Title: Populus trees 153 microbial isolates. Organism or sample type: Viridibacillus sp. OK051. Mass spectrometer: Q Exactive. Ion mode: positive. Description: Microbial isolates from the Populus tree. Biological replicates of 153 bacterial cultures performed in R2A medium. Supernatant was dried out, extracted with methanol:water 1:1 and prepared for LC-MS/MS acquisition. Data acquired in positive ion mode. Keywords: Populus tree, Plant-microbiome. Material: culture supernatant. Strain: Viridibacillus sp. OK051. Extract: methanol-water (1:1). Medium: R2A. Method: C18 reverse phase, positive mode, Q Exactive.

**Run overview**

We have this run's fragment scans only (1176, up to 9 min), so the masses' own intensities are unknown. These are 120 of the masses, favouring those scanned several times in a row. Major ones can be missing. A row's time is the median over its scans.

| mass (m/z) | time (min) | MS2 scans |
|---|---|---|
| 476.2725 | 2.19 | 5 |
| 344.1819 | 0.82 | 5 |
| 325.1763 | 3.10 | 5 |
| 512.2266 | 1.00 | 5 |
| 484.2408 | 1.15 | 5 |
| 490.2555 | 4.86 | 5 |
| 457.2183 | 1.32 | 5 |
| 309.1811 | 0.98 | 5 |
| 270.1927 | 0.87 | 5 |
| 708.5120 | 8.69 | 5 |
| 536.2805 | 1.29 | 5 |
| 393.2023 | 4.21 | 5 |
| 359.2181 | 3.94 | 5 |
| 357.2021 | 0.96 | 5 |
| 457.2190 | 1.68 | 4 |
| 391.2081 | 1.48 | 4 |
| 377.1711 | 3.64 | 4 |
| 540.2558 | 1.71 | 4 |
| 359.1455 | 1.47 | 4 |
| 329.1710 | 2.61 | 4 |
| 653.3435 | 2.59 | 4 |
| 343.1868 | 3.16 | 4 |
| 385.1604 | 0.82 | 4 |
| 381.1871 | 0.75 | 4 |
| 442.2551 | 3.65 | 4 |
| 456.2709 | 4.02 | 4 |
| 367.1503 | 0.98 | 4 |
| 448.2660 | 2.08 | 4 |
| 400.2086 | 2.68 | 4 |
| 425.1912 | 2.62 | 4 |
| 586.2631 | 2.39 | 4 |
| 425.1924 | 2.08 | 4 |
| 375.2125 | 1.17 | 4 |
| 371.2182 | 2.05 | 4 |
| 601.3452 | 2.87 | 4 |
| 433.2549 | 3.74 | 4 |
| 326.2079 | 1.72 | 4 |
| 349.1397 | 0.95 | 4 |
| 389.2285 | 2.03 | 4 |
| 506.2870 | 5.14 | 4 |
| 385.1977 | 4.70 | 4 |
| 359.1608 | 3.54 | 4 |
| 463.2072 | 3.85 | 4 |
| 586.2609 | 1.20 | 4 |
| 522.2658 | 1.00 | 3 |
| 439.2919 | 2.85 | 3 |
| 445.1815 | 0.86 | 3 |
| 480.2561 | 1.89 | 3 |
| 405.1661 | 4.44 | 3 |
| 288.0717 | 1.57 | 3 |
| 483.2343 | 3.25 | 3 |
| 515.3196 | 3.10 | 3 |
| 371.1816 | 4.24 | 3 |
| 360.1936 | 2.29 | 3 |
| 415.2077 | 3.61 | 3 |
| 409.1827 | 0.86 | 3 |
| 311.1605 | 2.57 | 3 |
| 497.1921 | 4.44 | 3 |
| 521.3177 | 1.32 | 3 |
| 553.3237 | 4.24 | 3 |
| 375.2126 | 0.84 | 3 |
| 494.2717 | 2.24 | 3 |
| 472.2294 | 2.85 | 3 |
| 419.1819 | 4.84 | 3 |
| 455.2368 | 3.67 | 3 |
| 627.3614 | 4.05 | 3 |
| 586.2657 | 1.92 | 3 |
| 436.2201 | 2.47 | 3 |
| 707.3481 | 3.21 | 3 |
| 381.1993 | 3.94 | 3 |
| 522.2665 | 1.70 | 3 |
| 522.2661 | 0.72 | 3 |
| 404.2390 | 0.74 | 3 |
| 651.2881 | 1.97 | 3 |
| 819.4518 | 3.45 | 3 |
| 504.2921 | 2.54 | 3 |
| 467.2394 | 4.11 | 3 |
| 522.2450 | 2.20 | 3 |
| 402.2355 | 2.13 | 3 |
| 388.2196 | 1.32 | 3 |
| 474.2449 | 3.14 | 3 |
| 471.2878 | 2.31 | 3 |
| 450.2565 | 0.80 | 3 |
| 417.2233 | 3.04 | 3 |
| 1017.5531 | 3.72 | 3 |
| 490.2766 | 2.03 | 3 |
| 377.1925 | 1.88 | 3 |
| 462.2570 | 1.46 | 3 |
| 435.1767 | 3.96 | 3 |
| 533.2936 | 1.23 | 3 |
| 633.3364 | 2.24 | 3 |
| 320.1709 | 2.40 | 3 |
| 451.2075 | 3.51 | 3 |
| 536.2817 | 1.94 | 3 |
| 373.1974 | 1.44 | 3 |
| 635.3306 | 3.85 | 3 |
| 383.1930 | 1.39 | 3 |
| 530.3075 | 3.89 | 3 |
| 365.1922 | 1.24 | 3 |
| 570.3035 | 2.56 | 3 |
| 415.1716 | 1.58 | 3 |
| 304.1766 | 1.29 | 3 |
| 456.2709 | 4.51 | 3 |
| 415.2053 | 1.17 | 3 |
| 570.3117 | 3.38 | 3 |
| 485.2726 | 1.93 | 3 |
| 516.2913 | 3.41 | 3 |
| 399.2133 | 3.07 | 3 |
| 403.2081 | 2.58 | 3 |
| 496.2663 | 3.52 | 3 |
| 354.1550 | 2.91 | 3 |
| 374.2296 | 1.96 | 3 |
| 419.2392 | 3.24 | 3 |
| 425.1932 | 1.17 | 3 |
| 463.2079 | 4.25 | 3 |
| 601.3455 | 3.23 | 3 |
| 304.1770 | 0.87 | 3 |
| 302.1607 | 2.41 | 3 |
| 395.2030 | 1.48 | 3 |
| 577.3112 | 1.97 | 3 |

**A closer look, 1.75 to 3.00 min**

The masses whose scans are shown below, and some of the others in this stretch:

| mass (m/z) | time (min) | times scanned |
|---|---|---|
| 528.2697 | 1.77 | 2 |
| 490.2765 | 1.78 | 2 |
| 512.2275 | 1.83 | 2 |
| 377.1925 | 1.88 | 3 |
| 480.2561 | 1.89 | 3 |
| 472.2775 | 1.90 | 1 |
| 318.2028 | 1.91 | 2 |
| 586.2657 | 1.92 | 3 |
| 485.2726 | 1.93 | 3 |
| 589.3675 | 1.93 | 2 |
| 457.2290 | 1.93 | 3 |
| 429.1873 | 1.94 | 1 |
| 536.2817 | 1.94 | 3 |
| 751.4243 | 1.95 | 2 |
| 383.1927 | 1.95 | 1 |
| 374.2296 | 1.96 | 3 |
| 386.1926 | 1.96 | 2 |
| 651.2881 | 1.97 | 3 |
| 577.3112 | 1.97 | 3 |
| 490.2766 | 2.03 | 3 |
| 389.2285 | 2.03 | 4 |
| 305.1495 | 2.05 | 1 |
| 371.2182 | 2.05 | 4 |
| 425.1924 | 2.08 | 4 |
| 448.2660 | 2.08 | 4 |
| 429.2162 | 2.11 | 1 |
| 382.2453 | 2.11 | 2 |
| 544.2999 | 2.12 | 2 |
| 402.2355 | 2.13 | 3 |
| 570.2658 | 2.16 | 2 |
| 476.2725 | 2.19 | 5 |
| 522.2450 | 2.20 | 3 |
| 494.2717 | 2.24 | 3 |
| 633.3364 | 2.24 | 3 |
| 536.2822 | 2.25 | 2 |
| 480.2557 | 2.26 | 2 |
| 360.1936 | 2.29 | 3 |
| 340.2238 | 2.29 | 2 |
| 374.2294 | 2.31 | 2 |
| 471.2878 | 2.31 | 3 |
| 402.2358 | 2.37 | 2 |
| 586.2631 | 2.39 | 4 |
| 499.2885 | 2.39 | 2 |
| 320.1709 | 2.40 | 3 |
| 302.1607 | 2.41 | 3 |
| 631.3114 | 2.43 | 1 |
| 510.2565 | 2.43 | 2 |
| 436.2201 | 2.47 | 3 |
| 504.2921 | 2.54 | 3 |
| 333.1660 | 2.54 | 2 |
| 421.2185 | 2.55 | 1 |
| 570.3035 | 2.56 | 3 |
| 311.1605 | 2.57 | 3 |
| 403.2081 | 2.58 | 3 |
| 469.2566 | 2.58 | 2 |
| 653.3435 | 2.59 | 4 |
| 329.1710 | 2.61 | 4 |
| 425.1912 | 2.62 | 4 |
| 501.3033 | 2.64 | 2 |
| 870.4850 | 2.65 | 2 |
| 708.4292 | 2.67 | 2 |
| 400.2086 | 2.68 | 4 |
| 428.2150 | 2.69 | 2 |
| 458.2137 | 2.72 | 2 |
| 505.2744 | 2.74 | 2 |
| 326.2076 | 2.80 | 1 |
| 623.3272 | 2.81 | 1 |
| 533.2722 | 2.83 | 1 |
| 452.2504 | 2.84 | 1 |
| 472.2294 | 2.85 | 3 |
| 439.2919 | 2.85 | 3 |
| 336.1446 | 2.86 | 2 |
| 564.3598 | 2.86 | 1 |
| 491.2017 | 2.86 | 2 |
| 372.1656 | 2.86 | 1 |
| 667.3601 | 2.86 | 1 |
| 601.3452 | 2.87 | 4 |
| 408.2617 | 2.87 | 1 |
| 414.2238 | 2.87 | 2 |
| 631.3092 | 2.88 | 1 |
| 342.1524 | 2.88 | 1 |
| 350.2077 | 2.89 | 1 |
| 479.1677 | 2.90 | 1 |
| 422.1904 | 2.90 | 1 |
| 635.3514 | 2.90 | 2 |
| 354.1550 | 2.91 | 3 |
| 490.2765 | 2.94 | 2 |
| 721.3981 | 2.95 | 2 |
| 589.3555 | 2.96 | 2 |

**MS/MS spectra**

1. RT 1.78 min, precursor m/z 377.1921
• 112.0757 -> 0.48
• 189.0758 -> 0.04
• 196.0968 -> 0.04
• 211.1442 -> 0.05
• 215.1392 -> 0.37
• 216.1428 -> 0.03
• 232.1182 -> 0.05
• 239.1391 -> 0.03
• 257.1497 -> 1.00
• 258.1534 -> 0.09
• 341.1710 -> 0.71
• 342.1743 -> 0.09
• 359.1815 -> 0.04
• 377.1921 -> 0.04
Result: Likely formula C16H28N2O8 ([M+H]+, ion C16H29N2O8+).
Annotated peaks: m/z 112.0757 C6H10NO+ | m/z 189.0758 C8H13O5+ (C8H16N2O3 lost) | m/z 196.0968 C10H14NO3+ (C6H15NO5 lost) | m/z 211.1442 C11H19N2O2+ (C5H10O6 lost) | m/z 215.1392 C10H19N2O3+ (C6H10O5 lost) | m/z 232.1182 C10H18NO5+ (C6H11NO3 lost) | m/z 257.1497 C12H21N2O4+ (C4H8O4 lost) | m/z 341.1710 C16H25N2O6+ (2 H2O lost) | m/z 359.1815 C16H27N2O7+ (H2O lost) | m/z 377.1921 C16H29N2O8+ (precursor)

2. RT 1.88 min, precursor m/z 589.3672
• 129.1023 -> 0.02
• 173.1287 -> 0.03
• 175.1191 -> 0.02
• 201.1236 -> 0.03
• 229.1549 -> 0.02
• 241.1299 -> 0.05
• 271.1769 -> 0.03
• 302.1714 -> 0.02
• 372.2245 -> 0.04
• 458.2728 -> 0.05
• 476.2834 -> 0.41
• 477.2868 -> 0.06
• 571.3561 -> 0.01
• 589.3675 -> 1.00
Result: Likely formula C25H48N8O8 ([M+H]+, ion C25H49N8O8+).
Annotated peaks: m/z 129.1023 C6H13N2O+ | m/z 173.1287 C8H17N2O2+ | m/z 175.1191 C6H15N4O2+ | m/z 201.1236 C9H17N2O3+ | m/z 241.1299 C10H17N4O3+ | m/z 271.1769 C12H23N4O3+ | m/z 372.2245 C16H30N5O5+ | m/z 458.2728 C19H36N7O6+ (C6H13NO2 lost) | m/z 476.2834 C19H38N7O7+ (C6H11NO lost) | m/z 589.3675 C25H49N8O8+ (precursor)

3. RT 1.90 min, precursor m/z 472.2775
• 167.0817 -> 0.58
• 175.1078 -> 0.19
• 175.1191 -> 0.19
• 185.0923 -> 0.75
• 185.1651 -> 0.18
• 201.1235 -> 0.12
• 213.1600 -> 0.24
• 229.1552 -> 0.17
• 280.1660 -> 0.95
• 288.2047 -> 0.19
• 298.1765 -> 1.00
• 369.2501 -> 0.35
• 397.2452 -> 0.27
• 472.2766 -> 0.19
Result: Likely formula C21H37N5O7 ([M+H]+, ion C21H38N5O7+).
Annotated peaks: m/z 167.0817 C8H11N2O2+ | m/z 175.1078 C7H15N2O3+ | m/z 175.1191 C6H15N4O2+ | m/z 185.0923 C8H13N2O3+ | m/z 185.1651 C10H21N2O+ | m/z 201.1235 C9H17N2O3+ | m/z 213.1600 C11H21N2O2+ | m/z 229.1552 C11H21N2O3+ | m/z 280.1660 C14H22N3O3+ (C7H16N2O4 lost) | m/z 298.1765 C14H24N3O4+ (C7H14N2O3 lost) | m/z 369.2501 C18H33N4O4+ (C3H5NO3 lost) | m/z 397.2452 C19H33N4O5+ (C2H5NO2 lost) | m/z 472.2766 C21H38N5O7+ (precursor)

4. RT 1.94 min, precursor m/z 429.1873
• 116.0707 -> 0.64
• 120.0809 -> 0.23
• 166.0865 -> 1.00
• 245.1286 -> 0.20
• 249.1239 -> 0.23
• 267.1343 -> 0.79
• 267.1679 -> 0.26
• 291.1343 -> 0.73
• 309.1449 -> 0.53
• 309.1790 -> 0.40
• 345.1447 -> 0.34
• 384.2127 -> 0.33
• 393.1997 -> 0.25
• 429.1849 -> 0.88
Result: Likely formula C19H28N2O9 ([M+H]+, ion C19H29N2O9+).
Annotated peaks: m/z 116.0707 C5H10NO2+ | m/z 166.0865 C9H12NO2+ | m/z 245.1286 C14H17N2O2+ (C5H12O7 lost) | m/z 249.1239 C13H17N2O3+ (C6H12O6 lost) | m/z 267.1343 C13H19N2O4+ (C6H10O5 lost) | m/z 291.1343 C15H19N2O4+ (C4H10O5 lost) | m/z 309.1449 C15H21N2O5+ (C4H8O4 lost) | m/z 345.1447 C18H21N2O5+ | m/z 429.1849 C19H29N2O9+ (precursor)

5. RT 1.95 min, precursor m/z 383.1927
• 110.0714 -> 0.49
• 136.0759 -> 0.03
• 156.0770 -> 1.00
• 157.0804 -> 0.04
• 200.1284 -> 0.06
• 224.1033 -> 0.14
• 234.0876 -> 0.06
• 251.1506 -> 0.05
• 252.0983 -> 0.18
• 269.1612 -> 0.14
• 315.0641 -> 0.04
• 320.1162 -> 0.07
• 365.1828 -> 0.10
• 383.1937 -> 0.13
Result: Likely formula C17H26N4O6 ([M+H]+, ion C17H27N4O6+).
Annotated peaks: m/z 110.0714 C5H8N3+ | m/z 156.0770 C6H10N3O2+ | m/z 200.1284 C10H18NO3+ (C7H9N3O3 lost) | m/z 224.1033 C10H14N3O3+ (C7H13NO3 lost) | m/z 234.0876 C11H12N3O3+ (C6H15NO3 lost) | m/z 251.1506 C12H19N4O2+ (C5H8O4 lost) | m/z 252.0983 C11H14N3O4+ (C6H13NO2 lost) | m/z 269.1612 C12H21N4O3+ (C5H6O3 lost) | m/z 365.1828 C17H25N4O5+ (H2O lost) | m/z 383.1937 C17H27N4O6+ (precursor)

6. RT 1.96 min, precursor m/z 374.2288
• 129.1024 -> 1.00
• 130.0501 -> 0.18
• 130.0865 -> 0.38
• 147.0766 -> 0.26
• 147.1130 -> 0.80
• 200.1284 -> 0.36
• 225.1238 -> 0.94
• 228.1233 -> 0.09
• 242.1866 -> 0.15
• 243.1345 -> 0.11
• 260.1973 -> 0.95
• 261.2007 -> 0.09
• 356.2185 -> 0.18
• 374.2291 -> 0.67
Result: Likely formula C17H31N3O6 ([M+H]+, ion C17H32N3O6+).
Annotated peaks: m/z 129.1024 C6H13N2O+ | m/z 130.0501 C5H8NO3+ | m/z 130.0865 C6H12NO2+ | m/z 147.0766 C5H11N2O3+ | m/z 147.1130 C6H15N2O2+ | m/z 200.1284 C10H18NO3+ (C7H14N2O3 lost) | m/z 225.1238 C11H17N2O3+ (C6H15NO3 lost) | m/z 228.1233 C11H18NO4+ (C6H14N2O2 lost) | m/z 242.1866 C12H24N3O2+ (C5H8O4 lost) | m/z 243.1345 C11H19N2O4+ (C6H13NO2 lost) | m/z 260.1973 C12H26N3O3+ (C5H6O3 lost) | m/z 356.2185 C17H30N3O5+ (H2O lost) | m/z 374.2291 C17H32N3O6+ (precursor)

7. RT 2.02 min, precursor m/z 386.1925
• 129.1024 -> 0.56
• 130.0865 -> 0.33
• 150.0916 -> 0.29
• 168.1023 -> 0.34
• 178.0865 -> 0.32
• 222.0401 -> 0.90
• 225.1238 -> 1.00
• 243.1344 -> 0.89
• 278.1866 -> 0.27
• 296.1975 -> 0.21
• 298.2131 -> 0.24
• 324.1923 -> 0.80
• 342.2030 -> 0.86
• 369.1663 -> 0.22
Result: Likely formula C17H27N3O7 ([M+H]+, ion C17H28N3O7+).
Annotated peaks: m/z 129.1024 C6H13N2O+ | m/z 130.0865 C6H12NO2+ | m/z 150.0916 C9H12NO+ | m/z 168.1023 C9H14NO2+ | m/z 178.0865 C10H12NO2+ | m/z 225.1238 C11H17N2O3+ (C6H11NO4 lost) | m/z 243.1344 C11H19N2O4+ (C6H9NO3 lost) | m/z 278.1866 C15H24N3O2+ (C2H4O5 lost) | m/z 296.1975 C15H26N3O3+ (C2H2O4 lost) | m/z 298.2131 C15H28N3O3+ (C2O4 lost) | m/z 324.1923 C16H26N3O4+ (CH2O3 lost) | m/z 342.2030 C16H28N3O5+ (CO2 lost) | m/z 369.1663 C17H25N2O7+ (NH3 lost)

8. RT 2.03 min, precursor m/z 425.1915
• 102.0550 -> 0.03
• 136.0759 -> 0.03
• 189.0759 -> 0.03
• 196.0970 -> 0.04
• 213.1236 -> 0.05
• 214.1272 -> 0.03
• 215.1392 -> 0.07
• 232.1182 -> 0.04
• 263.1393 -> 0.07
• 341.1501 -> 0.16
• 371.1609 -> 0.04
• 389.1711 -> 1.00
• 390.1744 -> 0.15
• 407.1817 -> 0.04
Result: Likely formula C20H28N2O8 ([M+H]+, ion C20H29N2O8+). Likely class: Carboxylic acids and derivatives.
Annotated peaks: m/z 213.1236 C10H17N2O3+ | m/z 215.1392 C10H19N2O3+ | m/z 263.1393 C14H19N2O3+ (C6H10O5 lost) | m/z 341.1501 C19H21N2O4+ | m/z 389.1711 C20H25N2O6+ (2 H2O lost) | m/z 407.1817 C20H27N2O7+ (H2O lost)
Structure candidates for C20H28N2O8 [M+H]+, most likely first: O=C(O)C(Cc1ccccc1)NC(=O)C1CCCN1CC(=O)C(O)C(O)C(O)CO (in silico) (0.07) | O=C(O)C(Cc1ccccc1)NC(=O)C1CCCN1CC1(O)OC(CO)C(O)C1O (in silico) (0.06) | not listed (0.87)

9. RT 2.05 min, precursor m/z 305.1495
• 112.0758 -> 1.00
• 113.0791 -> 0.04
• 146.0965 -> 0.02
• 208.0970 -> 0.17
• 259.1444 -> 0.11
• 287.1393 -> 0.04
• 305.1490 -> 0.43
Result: The ion is C16H21N2O4+. Possibly formed in the source.
Annotated peaks: m/z 112.0758 C6H10NO+ (C10H11NO3 lost) | m/z 208.0970 C11H14NO3+ (C5H7NO lost) | m/z 259.1444 C15H19N2O2+ (CH2O2 lost) | m/z 287.1393 C16H19N2O3+ (H2O lost) | m/z 305.1490 C16H21N2O4+ (precursor)

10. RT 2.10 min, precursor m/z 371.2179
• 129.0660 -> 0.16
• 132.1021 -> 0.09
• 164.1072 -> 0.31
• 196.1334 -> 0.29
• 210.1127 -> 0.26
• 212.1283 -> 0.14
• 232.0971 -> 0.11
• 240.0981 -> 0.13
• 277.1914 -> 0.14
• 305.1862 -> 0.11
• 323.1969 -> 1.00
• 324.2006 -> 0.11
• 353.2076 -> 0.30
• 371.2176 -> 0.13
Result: The ion is C18H31N2O6+. Likely class: Carboxylic acids and derivatives.
Annotated peaks: m/z 129.0660 C5H9N2O2+ | m/z 132.1021 C6H14NO2+ | m/z 164.1072 C10H14NO+ | m/z 196.1334 C11H18NO2+ (C7H13NO4 lost) | m/z 210.1127 C11H16NO3+ (C7H15NO3 lost) | m/z 212.1283 C11H18NO3+ (C7H13NO3 lost) | m/z 277.1914 C16H25N2O2+ (C2H6O4 lost) | m/z 305.1862 C17H25N2O3+ | m/z 323.1969 C17H27N2O4+ (CH4O2 lost) | m/z 353.2076 C18H29N2O5+ (H2O lost) | m/z 371.2176 C18H31N2O6+ (precursor)

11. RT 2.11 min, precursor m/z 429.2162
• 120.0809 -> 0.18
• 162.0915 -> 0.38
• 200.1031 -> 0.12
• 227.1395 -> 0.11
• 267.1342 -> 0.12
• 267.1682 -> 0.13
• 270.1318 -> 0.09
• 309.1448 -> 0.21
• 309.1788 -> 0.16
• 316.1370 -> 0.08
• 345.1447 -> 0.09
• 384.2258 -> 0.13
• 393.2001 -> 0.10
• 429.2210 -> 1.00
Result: No confident match or formula.

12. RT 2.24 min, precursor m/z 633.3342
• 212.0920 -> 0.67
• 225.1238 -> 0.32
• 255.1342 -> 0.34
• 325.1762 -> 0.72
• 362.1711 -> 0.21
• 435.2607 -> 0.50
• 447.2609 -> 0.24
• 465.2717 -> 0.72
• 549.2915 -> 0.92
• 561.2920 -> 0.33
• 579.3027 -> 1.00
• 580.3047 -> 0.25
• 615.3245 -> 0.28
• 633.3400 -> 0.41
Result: Best formula C27H43F3N8O6 as [M+H]+; not identified further.
Annotated peaks: m/z 212.0920 C10H14NO4+ | m/z 255.1342 C12H19N2O4+ | m/z 579.3027 C27H38F3N8O3+ (3 H2O lost) | m/z 615.3245 C27H42F3N8O5+ (H2O lost) | m/z 633.3400 C27H44F3N8O6+ (precursor)

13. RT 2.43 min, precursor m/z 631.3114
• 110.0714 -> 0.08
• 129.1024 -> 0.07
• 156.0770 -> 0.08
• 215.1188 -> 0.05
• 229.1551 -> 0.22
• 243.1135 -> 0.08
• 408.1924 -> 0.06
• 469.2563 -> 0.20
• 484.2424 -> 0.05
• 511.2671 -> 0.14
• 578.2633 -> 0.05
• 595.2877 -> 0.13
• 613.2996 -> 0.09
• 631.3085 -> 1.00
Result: Level 4: C36H43FN4O3S | [M+H]+.
Annotated peaks: m/z 110.0714 C5H8N3+ | m/z 129.1024 C6H13N2O+ | m/z 156.0770 C6H10N3O2+ | m/z 229.1551 C11H21N2O3+ | m/z 578.2633 C36H37FN3OS+ (2 H2O + NH3 lost) | m/z 595.2877 C36H41N3O3S+• | m/z 613.2996 C36H42FN4O2S+ (H2O lost) | m/z 631.3085 C36H44FN4O3S+ (precursor)

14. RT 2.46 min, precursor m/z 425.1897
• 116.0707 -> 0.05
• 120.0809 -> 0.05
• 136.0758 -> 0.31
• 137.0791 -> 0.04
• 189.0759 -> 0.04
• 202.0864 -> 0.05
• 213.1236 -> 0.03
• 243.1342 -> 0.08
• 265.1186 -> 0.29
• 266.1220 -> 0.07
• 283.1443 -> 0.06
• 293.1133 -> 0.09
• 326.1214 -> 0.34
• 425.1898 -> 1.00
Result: Likely formula C18H30N2O8 ([M+Na]+, ion C18H30N2NaO8+). Likely class: Carboxylic acids and derivatives. This ion alone may not settle the call.
Annotated peaks: m/z 116.0707 C5H10NO2+ | m/z 136.0758 C8H10NO+ | m/z 189.0759 C8H13O5+ | m/z 202.0864 C12H12NO2+ | m/z 213.1236 C10H17N2O3+ | m/z 243.1342 C11H19N2O4+ (C7H11NaO4 lost) | m/z 265.1186 C13H17N2O4+ | m/z 283.1443 C17H19N2O2+ | m/z 326.1214 C13H21NNaO7+ (C5H9NO lost) | m/z 425.1898 C18H30N2NaO8+ (precursor)

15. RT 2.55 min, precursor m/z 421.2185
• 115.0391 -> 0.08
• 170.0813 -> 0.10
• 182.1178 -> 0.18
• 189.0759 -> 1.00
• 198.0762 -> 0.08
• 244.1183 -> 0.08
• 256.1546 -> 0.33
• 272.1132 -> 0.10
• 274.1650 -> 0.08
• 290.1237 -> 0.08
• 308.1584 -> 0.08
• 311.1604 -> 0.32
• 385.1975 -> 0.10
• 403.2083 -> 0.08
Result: The ion is C18H33N2O9+. This ion alone may not settle the call.
Annotated peaks: m/z 115.0391 C5H7O3+ | m/z 170.0813 C8H12NO3+ | m/z 182.1178 C10H16NO2+ | m/z 189.0759 C8H13O5+ | m/z 198.0762 C9H12NO4+ | m/z 244.1183 C11H18NO5+ (C7H15NO4 lost) | m/z 256.1546 C13H22NO4+ (C5H11NO5 lost) | m/z 272.1132 C12H18NO6+ (C6H15NO3 lost) | m/z 274.1650 C13H24NO5+ (C5H9NO4 lost) | m/z 290.1237 C12H20NO7+ (C6H13NO2 lost) | m/z 311.1604 C15H23N2O5+ | m/z 385.1975 C18H29N2O7+ (2 H2O lost) | m/z 403.2083 C18H31N2O8+ (H2O lost)

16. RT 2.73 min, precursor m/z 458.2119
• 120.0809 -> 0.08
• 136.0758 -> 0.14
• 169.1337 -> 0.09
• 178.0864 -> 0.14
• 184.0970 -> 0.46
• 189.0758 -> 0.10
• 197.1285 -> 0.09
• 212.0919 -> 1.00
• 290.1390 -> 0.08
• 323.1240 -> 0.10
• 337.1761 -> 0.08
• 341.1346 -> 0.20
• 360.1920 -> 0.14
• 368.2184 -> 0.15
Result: Likely formula C20H31N3O9 ([M+H]+, ion C20H32N3O9+).
Annotated peaks: m/z 136.0758 C8H10NO+ | m/z 169.1337 C9H17N2O+ | m/z 178.0864 C10H12NO2+ | m/z 184.0970 C9H14NO3+ | m/z 189.0758 C8H13O5+ | m/z 197.1285 C10H17N2O2+ | m/z 212.0919 C10H14NO4+ | m/z 290.1390 C16H20NO4+ (C4H12N2O5 lost) | m/z 323.1240 C15H19N2O6+ (C5H13NO3 lost) | m/z 337.1761 C17H25N2O5+ (C3H7NO4 lost) | m/z 341.1346 C15H21N2O7+ (C5H11NO2 lost) | m/z 360.1920 C19H26N3O4+ | m/z 368.2184 C18H30N3O5+ (C2H2O4 lost)

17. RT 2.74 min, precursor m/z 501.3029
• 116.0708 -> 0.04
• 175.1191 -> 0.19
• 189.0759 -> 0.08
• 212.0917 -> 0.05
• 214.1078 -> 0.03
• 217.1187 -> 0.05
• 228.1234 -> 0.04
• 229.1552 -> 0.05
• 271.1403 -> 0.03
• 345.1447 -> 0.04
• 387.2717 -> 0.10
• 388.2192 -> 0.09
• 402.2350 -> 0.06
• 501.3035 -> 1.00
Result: Likely formula C22H40N6O7 ([M+H]+, ion C22H41N6O7+).
Annotated peaks: m/z 116.0708 C5H10NO2+ | m/z 175.1191 C6H15N4O2+ | m/z 189.0759 C8H13O5+ | m/z 212.0917 C10H14NO4+ | m/z 214.1078 C10H16NO4+ | m/z 217.1187 C9H17N2O4+ | m/z 228.1234 C11H18NO4+ | m/z 229.1552 C11H21N2O3+ | m/z 271.1403 C11H19N4O4+ | m/z 387.2717 C17H35N6O4+ (C5H6O3 lost) | m/z 388.2192 C16H30N5O6+ (C6H11NO lost) | m/z 402.2350 C17H32N5O6+ (C5H9NO lost) | m/z 501.3035 C22H41N6O7+ (precursor)

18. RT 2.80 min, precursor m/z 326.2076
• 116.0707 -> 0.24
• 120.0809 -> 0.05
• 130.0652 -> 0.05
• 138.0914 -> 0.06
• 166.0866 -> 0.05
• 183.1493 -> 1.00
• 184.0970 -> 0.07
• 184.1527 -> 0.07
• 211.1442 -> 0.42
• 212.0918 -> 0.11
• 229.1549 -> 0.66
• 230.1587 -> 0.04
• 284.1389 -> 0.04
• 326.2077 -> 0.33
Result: Likely formula C16H27N3O4 ([M+H]+, ion C16H28N3O4+).
Annotated peaks: m/z 116.0707 C5H10NO2+ | m/z 130.0652 C9H8N+ | m/z 138.0914 C8H12NO+ (C8H16N2O3 lost) | m/z 166.0866 C9H12NO2+ (C7H16N2O2 lost) | m/z 183.1493 C10H19N2O+ (C6H9NO3 lost) | m/z 184.0970 C9H14NO3+ (C7H14N2O lost) | m/z 211.1442 C11H19N2O2+ (C5H9NO2 lost) | m/z 212.0918 C10H14NO4+ (C6H14N2 lost) | m/z 229.1549 C11H21N2O3+ (C5H7NO lost) | m/z 326.2077 C16H28N3O4+ (precursor)
Structure candidates for C16H27N3O4 [M+H]+, most likely first: Pro-Ile-Pro, CCC(C)C(NC(=O)C1CCCN1)C(=O)N1CCCC1C(=O)O (0.20) | Pro-Pro-Ile, CCC(C)C(NC(=O)C1CCCN1C(=O)C1CCCN1)C(=O)O (0.11) | Pro-Leu-Pro, CC(C)CC(NC(=O)C1CCCN1)C(=O)N1CCCC1C(=O)O (0.08) | Pro-Pro-Leu, CC(C)CC(NC(=O)C1CCCN1C(=O)C1CCCN1)C(=O)O (0.05) | not listed (0.56)

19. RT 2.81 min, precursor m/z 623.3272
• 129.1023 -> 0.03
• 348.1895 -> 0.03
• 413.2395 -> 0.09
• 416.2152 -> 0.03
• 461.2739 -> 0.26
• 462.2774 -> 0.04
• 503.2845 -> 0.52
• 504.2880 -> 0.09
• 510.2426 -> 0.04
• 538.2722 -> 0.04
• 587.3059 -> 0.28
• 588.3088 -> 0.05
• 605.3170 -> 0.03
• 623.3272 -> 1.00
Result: Best ion formula, uncertain: C28H48N4NaO10+. This ion alone may not settle the call.
Annotated peaks: m/z 129.1023 C6H13N2O+ | m/z 348.1895 C16H27N3NaO4+ | m/z 416.2152 C20H31N3NaO5+ | m/z 461.2739 C22H38N4NaO5+ (C6H10O5 lost) | m/z 510.2426 C22H37N3NaO9+ (C6H11NO lost) | m/z 538.2722 C24H41N3NaO9+ (C4H7NO lost) | m/z 605.3170 C28H46N4NaO9+ (H2O lost) | m/z 623.3272 C28H48N4NaO10+ (precursor)

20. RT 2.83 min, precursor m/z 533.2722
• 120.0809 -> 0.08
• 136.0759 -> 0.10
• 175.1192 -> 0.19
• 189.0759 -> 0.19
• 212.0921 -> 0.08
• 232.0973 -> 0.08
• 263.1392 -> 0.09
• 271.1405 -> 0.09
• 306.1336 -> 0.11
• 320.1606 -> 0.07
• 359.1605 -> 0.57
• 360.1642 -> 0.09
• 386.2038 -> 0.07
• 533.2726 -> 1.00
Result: Likely formula C25H36N6O7 ([M+H]+, ion C25H37N6O7+).
Annotated peaks: m/z 136.0759 C8H10NO+ | m/z 175.1192 C6H15N4O2+ | m/z 189.0759 C8H13O5+ | m/z 212.0921 C10H14NO4+ | m/z 232.0973 C13H14NO3+ | m/z 263.1392 C14H19N2O3+ | m/z 271.1405 C11H19N4O4+ | m/z 306.1336 C16H20NO5+ | m/z 320.1606 C16H22N3O4+ | m/z 359.1605 C19H23N2O5+ (C6H14N4O2 lost) | m/z 386.2038 C16H28N5O6+ (C9H9NO lost) | m/z 533.2726 C25H37N6O7+ (precursor)

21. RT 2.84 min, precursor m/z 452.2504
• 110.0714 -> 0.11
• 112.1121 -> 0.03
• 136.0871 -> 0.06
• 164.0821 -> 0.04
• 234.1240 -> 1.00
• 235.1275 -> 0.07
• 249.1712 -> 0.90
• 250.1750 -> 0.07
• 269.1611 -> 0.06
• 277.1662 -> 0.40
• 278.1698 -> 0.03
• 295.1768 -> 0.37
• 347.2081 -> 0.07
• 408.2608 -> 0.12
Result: Best ion formula, uncertain: C21H34N5O6+.
Annotated peaks: m/z 110.0714 C5H8N3+ | m/z 136.0871 C7H10N3+ | m/z 164.0821 C8H10N3O+ | m/z 234.1240 C12H16N3O2+ | m/z 249.1712 C13H21N4O+ | m/z 269.1611 C12H21N4O3+ (C9H13NO3 lost) | m/z 277.1662 C14H21N4O2+ (C7H13NO4 lost) | m/z 295.1768 C14H23N4O3+ (C7H11NO3 lost) | m/z 347.2081 C18H27N4O3+ (C3H7NO3 lost) | m/z 408.2608 C20H34N5O4+ (CO2 lost)

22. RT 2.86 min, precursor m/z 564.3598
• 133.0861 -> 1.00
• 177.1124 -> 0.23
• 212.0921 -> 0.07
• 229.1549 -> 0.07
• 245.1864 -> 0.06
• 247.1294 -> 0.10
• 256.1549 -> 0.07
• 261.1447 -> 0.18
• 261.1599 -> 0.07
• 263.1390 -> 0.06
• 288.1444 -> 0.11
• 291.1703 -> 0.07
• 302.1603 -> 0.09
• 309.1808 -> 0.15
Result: [M+NH4]+ of C24H50O13; probably dodecaethylene glycol, OCCOCCOCCOCCOCCOCCOCCOCCOCCOCCOCCOCCO or a near isomer.
Annotated peaks: m/z 133.0861 C6H13O3+ | m/z 177.1124 C8H17O4+ | m/z 212.0921 C10H14NO4+ | m/z 256.1549 C13H22NO4+ | m/z 288.1444 C13H22NO6+ | m/z 302.1603 C14H24NO6+

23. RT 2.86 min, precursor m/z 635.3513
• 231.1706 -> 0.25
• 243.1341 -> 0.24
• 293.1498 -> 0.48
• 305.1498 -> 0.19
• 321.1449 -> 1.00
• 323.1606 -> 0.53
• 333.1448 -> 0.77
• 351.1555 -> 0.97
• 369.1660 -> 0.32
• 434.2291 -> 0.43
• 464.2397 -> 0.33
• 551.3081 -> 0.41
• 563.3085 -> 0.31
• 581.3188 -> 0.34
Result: Mass differences fit 3 H2O to 581.3188.

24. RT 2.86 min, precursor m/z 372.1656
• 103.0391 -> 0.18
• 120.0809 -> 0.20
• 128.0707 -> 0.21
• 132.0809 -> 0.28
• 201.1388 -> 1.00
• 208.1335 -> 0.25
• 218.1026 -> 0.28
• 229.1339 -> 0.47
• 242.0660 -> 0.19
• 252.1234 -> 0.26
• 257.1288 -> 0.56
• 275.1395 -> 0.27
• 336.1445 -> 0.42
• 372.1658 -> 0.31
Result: Best ion formula, uncertain: C17H26NO8+. This ion alone may not settle the call.
Annotated peaks: m/z 103.0391 C4H7O3+ | m/z 128.0707 C6H10NO2+ | m/z 132.0809 C9H10N+ | m/z 208.1335 C12H18NO2+ (C5H8O6 lost) | m/z 218.1026 C9H16NO5+ (C8H10O3 lost) | m/z 242.0660 C10H12NO6+ (C7H14O2 lost) | m/z 252.1234 C13H18NO4+ (C4H8O4 lost) | m/z 336.1445 C17H22NO6+ (2 H2O lost) | m/z 372.1658 C17H26NO8+ (precursor)

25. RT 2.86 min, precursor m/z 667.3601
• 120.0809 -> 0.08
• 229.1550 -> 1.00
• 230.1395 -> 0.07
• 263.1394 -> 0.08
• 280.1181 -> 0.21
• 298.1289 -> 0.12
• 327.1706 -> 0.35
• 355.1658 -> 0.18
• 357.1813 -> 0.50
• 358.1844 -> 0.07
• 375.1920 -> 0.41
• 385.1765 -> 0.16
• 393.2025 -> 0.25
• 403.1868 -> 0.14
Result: Tentative formulas, best first: C37H51N2O9+, score 0.10.

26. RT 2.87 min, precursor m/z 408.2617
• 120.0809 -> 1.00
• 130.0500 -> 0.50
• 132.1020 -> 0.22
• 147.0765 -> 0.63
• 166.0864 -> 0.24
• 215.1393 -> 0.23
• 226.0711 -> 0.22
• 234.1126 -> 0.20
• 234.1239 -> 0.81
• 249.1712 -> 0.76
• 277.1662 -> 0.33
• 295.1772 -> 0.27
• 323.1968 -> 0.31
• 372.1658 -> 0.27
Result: Likely formula C20H33N5O4 ([M+H]+, ion C20H34N5O4+). This scan alone may not settle the call.
Annotated peaks: m/z 130.0500 C5H8NO3+ | m/z 132.1020 C6H14NO2+ | m/z 147.0765 C5H11N2O3+ | m/z 166.0864 C9H12NO2+ | m/z 215.1393 C10H19N2O3+ (C10H15N3O lost) | m/z 234.1126 C13H16NO3+ (C7H18N4O lost) | m/z 234.1239 C12H16N3O2+ (C8H18N2O2 lost) | m/z 249.1712 C13H21N4O+ (C7H13NO3 lost) | m/z 277.1662 C14H21N4O2+ (C6H13NO2 lost) | m/z 295.1772 C14H23N4O3+ (C6H11NO lost) | m/z 323.1968 C17H27N2O4+ (C3H7N3 lost)

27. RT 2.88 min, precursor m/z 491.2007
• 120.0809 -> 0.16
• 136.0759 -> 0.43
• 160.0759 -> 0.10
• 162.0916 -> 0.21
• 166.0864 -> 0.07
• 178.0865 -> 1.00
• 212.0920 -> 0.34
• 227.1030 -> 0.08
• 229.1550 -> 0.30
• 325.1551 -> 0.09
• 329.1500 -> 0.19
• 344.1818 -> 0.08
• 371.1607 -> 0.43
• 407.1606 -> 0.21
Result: Likely formula C24H30N2O9 ([M+H]+, ion C24H31N2O9+).
Annotated peaks: m/z 136.0759 C8H10NO+ | m/z 160.0759 C10H10NO+ | m/z 162.0916 C10H12NO+ | m/z 166.0864 C9H12NO2+ | m/z 178.0865 C10H12NO2+ | m/z 212.0920 C10H14NO4+ | m/z 227.1030 C10H15N2O4+ | m/z 229.1550 C11H21N2O3+ | m/z 325.1551 C19H21N2O3+ (C5H10O6 lost) | m/z 329.1500 C18H21N2O4+ (C6H10O5 lost) | m/z 371.1607 C20H23N2O5+ (C4H8O4 lost) | m/z 407.1606 C23H23N2O5+

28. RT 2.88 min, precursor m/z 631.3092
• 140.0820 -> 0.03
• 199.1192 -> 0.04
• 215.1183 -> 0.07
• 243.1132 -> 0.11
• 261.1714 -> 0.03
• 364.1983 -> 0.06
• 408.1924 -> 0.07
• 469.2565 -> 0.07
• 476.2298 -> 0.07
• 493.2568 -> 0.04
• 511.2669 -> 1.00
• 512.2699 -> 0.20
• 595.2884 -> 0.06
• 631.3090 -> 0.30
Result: Best ion formula, uncertain: C30H43N6O9+.
Annotated peaks: m/z 199.1192 C8H15N4O2+ | m/z 215.1183 C13H15N2O+ | m/z 243.1132 C14H15N2O2+ | m/z 408.1924 C23H26N3O4+ | m/z 469.2565 C24H33N6O4+ (C6H10O5 lost) | m/z 476.2298 C25H34NO8+ (C5H9N5O lost) | m/z 595.2884 C30H39N6O7+ (2 H2O lost) | m/z 631.3090 C30H43N6O9+ (precursor)

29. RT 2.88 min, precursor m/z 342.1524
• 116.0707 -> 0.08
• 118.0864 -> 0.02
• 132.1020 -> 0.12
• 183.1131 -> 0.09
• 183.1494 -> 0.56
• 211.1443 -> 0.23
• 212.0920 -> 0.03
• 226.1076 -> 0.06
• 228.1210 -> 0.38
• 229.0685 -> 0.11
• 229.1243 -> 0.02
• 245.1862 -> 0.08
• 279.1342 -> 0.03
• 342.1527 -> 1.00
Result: The ion is C14H25NNaO7+. This ion alone may not settle the call.

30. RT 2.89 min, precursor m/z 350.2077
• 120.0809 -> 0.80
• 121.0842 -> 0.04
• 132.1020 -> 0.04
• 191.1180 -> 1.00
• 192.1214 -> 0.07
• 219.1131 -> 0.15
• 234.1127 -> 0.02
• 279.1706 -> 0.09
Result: [M+H]+ of C18H27N3O4; a weak lead is Ala-Phe-Leu, CC(C)CC(NC(=O)C(Cc1ccccc1)NC(=O)C(C)N)C(=O)O or something close to it.
Annotated peaks: m/z 191.1180 C11H15N2O+ (C7H13NO3 lost) | m/z 219.1131 C12H15N2O2+ (C6H13NO2 lost) | m/z 279.1706 C15H23N2O3+ (C3H5NO lost)
Structure candidates for C18H27N3O4 [M+H]+, most likely first: Ala-Phe-Leu, CC(C)CC(NC(=O)C(Cc1ccccc1)NC(=O)C(C)N)C(=O)O (0.11) | Ala-Phe-Ile, CCC(C)C(NC(=O)C(Cc1ccccc1)NC(=O)C(C)N)C(=O)O (0.06) | not listed (0.83)

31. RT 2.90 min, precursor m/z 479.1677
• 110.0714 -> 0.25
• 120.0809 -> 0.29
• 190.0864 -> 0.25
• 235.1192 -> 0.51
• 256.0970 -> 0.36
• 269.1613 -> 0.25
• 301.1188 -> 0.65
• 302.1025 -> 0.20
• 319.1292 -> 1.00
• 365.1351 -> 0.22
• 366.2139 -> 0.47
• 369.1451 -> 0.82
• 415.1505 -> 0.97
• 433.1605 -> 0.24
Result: Likely formula C22H26N2O10 ([M+H]+, ion C22H27N2O10+). This scan alone may not settle the call.
Annotated peaks: m/z 190.0864 C11H12NO2+ | m/z 256.0970 C15H14NO3+ | m/z 269.1613 C14H23NO4+• | m/z 301.1188 C16H17N2O4+ (C6H10O6 lost) | m/z 302.1025 C16H16NO5+ (C6H11NO5 lost) | m/z 319.1292 C16H19N2O5+ (C6H8O5 lost) | m/z 365.1351 C17H21N2O7+ (C5H6O3 lost) | m/z 369.1451 C20H21N2O5+ (C2H6O5 lost) | m/z 415.1505 C21H23N2O7+ (CH2O2 + H2O lost) | m/z 433.1605 C21H25N2O8+ (CH2O2 lost)

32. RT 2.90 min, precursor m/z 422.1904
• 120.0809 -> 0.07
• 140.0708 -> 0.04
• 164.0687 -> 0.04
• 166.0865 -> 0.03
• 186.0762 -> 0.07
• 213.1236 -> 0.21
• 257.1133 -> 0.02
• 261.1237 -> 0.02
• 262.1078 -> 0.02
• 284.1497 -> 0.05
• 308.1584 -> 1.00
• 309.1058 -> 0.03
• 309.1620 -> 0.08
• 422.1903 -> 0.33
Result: Likely formula C18H29N3O7 ([M+Na]+, ion C18H29N3NaO7+). This ion alone may not settle the call.
Annotated peaks: m/z 186.0762 C8H12NO4+ | m/z 213.1236 C10H17N2O3+ | m/z 284.1497 C14H22NO5+ (C4H7N2NaO2 lost) | m/z 308.1584 C13H23N3NaO4+ (C5H6O3 lost) | m/z 422.1903 C18H29N3NaO7+ (precursor)

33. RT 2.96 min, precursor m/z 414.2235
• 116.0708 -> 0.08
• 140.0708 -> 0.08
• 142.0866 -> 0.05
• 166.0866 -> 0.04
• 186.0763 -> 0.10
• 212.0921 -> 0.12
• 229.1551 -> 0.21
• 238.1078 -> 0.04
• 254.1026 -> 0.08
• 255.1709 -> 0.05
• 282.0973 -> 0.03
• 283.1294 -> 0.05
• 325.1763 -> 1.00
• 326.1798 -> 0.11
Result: Likely formula C19H31N3O7 ([M+H]+, ion C19H32N3O7+).
Annotated peaks: m/z 116.0708 C5H10NO2+ | m/z 140.0708 C7H10NO2+ | m/z 142.0866 C7H12NO2+ | m/z 186.0763 C8H12NO4+ | m/z 212.0921 C10H14NO4+ | m/z 229.1551 C11H21N2O3+ (C8H11NO4 lost) | m/z 254.1026 C12H16NO5+ (C7H16N2O2 lost) | m/z 255.1709 C13H23N2O3+ (C6H9NO4 lost) | m/z 283.1294 C13H19N2O5+ (C6H13NO2 lost) | m/z 325.1763 C16H25N2O5+ (C3H7NO2 lost)

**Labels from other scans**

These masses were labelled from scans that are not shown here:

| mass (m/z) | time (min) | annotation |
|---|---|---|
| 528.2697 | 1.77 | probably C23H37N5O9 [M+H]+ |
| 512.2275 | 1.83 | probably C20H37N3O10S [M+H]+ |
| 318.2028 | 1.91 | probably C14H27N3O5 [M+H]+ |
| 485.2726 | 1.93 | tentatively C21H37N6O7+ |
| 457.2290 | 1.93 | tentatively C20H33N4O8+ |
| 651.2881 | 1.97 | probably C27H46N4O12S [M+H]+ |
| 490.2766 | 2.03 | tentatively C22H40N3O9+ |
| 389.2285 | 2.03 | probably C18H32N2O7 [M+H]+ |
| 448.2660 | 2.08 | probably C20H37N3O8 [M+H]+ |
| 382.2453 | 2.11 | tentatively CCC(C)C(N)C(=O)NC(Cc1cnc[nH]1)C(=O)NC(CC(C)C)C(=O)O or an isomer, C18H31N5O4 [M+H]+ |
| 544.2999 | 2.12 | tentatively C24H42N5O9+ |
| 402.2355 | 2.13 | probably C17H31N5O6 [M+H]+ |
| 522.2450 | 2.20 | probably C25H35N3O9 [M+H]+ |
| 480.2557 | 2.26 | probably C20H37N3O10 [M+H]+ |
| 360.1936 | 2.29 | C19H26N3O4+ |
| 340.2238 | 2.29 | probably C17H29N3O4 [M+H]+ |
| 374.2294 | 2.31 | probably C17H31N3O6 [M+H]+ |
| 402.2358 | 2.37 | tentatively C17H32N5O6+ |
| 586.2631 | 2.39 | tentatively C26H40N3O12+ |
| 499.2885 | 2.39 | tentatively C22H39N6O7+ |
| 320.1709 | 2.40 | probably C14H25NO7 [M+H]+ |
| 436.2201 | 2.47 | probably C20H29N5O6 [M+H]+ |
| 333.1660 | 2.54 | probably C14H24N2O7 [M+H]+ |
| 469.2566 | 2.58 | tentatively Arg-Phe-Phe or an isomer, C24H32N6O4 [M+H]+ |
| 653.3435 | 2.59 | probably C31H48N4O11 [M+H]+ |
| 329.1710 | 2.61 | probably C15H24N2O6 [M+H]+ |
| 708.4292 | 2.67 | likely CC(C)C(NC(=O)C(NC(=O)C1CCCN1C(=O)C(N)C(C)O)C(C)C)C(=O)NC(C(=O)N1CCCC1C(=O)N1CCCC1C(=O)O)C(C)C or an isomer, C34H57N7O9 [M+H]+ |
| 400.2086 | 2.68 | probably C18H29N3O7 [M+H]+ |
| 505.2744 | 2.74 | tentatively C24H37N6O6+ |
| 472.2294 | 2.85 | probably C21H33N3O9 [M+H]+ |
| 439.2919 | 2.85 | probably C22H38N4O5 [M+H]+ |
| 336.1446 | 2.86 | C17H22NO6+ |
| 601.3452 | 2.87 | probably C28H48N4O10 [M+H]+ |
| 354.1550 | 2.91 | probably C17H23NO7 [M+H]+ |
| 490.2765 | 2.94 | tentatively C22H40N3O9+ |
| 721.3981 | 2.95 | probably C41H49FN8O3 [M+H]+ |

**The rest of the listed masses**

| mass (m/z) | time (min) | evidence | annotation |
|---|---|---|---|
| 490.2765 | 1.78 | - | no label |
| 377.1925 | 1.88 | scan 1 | probably C16H28N2O8 [M+H]+ |
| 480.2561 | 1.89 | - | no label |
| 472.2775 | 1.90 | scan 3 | probably C21H37N5O7 [M+H]+ |
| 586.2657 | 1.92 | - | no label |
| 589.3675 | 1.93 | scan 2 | probably C25H48N8O8 [M+H]+ |
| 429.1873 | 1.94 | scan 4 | probably C19H28N2O9 [M+H]+ |
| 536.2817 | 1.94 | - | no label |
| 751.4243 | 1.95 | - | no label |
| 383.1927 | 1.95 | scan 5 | probably C17H26N4O6 [M+H]+ |
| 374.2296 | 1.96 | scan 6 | probably C17H31N3O6 [M+H]+ |
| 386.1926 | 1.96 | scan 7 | probably C17H27N3O7 [M+H]+ |
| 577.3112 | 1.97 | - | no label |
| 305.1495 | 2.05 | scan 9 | C16H21N2O4+ |
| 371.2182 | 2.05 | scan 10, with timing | probably [M+H-H2O]+ of the molecule that gives 389.2285 (C18H32N2O7) |
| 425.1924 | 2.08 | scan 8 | probably C20H28N2O8 [M+H]+ |
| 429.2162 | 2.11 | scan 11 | no label |
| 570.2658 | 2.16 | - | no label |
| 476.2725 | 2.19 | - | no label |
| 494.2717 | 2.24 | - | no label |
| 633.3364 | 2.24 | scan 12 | probably C27H43F3N8O6 [M+H]+ |
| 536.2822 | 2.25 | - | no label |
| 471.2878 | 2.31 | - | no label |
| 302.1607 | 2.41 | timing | probably [M+H-H2O]+ of the molecule that gives 320.1709 (C14H25NO7) |
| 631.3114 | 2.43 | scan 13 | probably C36H43FN4O3S [M+H]+ |
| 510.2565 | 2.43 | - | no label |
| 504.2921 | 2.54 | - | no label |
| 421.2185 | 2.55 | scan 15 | probably C18H33N2O9+ |
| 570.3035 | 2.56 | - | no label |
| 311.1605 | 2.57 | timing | probably [M+H-H2O]+ of the molecule that gives 329.1710 (C15H24N2O6) |
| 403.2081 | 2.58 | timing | probably [M+H]+ of the molecule that gives 425.1912 (C18H30N2O8) |
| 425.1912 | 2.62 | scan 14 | probably C18H30N2O8 [M+Na]+ |
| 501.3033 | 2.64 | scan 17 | probably C22H40N6O7 [M+H]+ |
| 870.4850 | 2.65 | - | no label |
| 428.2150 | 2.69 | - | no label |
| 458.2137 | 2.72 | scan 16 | probably C20H31N3O9 [M+H]+ |
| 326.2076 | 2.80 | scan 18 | probably C16H27N3O4 [M+H]+ |
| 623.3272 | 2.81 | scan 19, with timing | probably [M+Na]+ of the molecule that gives 601.3452 (C28H48N4O10) |
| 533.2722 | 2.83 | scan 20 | probably C25H36N6O7 [M+H]+ |
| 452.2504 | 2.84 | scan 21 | tentatively C21H34N5O6+ |
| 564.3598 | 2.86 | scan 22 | likely dodecaethylene glycol or an isomer, C24H50O13 [M+NH4]+, usually a lab contaminant |
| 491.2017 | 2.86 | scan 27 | probably C24H30N2O9 [M+H]+ |
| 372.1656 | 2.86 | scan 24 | tentatively C17H26NO8+ |
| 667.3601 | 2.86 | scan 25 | no label |
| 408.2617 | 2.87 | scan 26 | probably C20H33N5O4 [M+H]+ |
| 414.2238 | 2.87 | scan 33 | probably C19H31N3O7 [M+H]+ |
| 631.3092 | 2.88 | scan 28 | tentatively C30H43N6O9+ |
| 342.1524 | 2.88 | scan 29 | probably C14H25NNaO7+ |
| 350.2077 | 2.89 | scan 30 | tentatively Ala-Phe-Leu or an isomer, C18H27N3O4 [M+H]+ |
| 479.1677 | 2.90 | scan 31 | probably C22H26N2O10 [M+H]+ |
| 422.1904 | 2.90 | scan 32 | probably C18H29N3O7 [M+Na]+ |
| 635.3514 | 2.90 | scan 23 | no label |
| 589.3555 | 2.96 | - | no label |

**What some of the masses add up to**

- At 2.03 min, 2 masses probably come from one molecule, C18H32N2O7: 389.2285 [M+H]+ and 371.2182 [M+H-H2O]+.
- At 2.40 min, 2 masses probably come from one molecule, C14H25NO7: 320.1709 [M+H]+ and 302.1607 [M+H-H2O]+.
- At 2.61 min, 2 masses probably come from one molecule, C15H24N2O6: 329.1710 [M+H]+ and 311.1605 [M+H-H2O]+.
- At 2.62 min, 2 masses probably come from one molecule, C18H30N2O8: 425.1912 [M+Na]+ and 403.2081 [M+H]+.
- At 2.87 min, 2 masses probably come from one molecule, C28H48N4O10: 601.3452 [M+H]+ and 623.3272 [M+Na]+.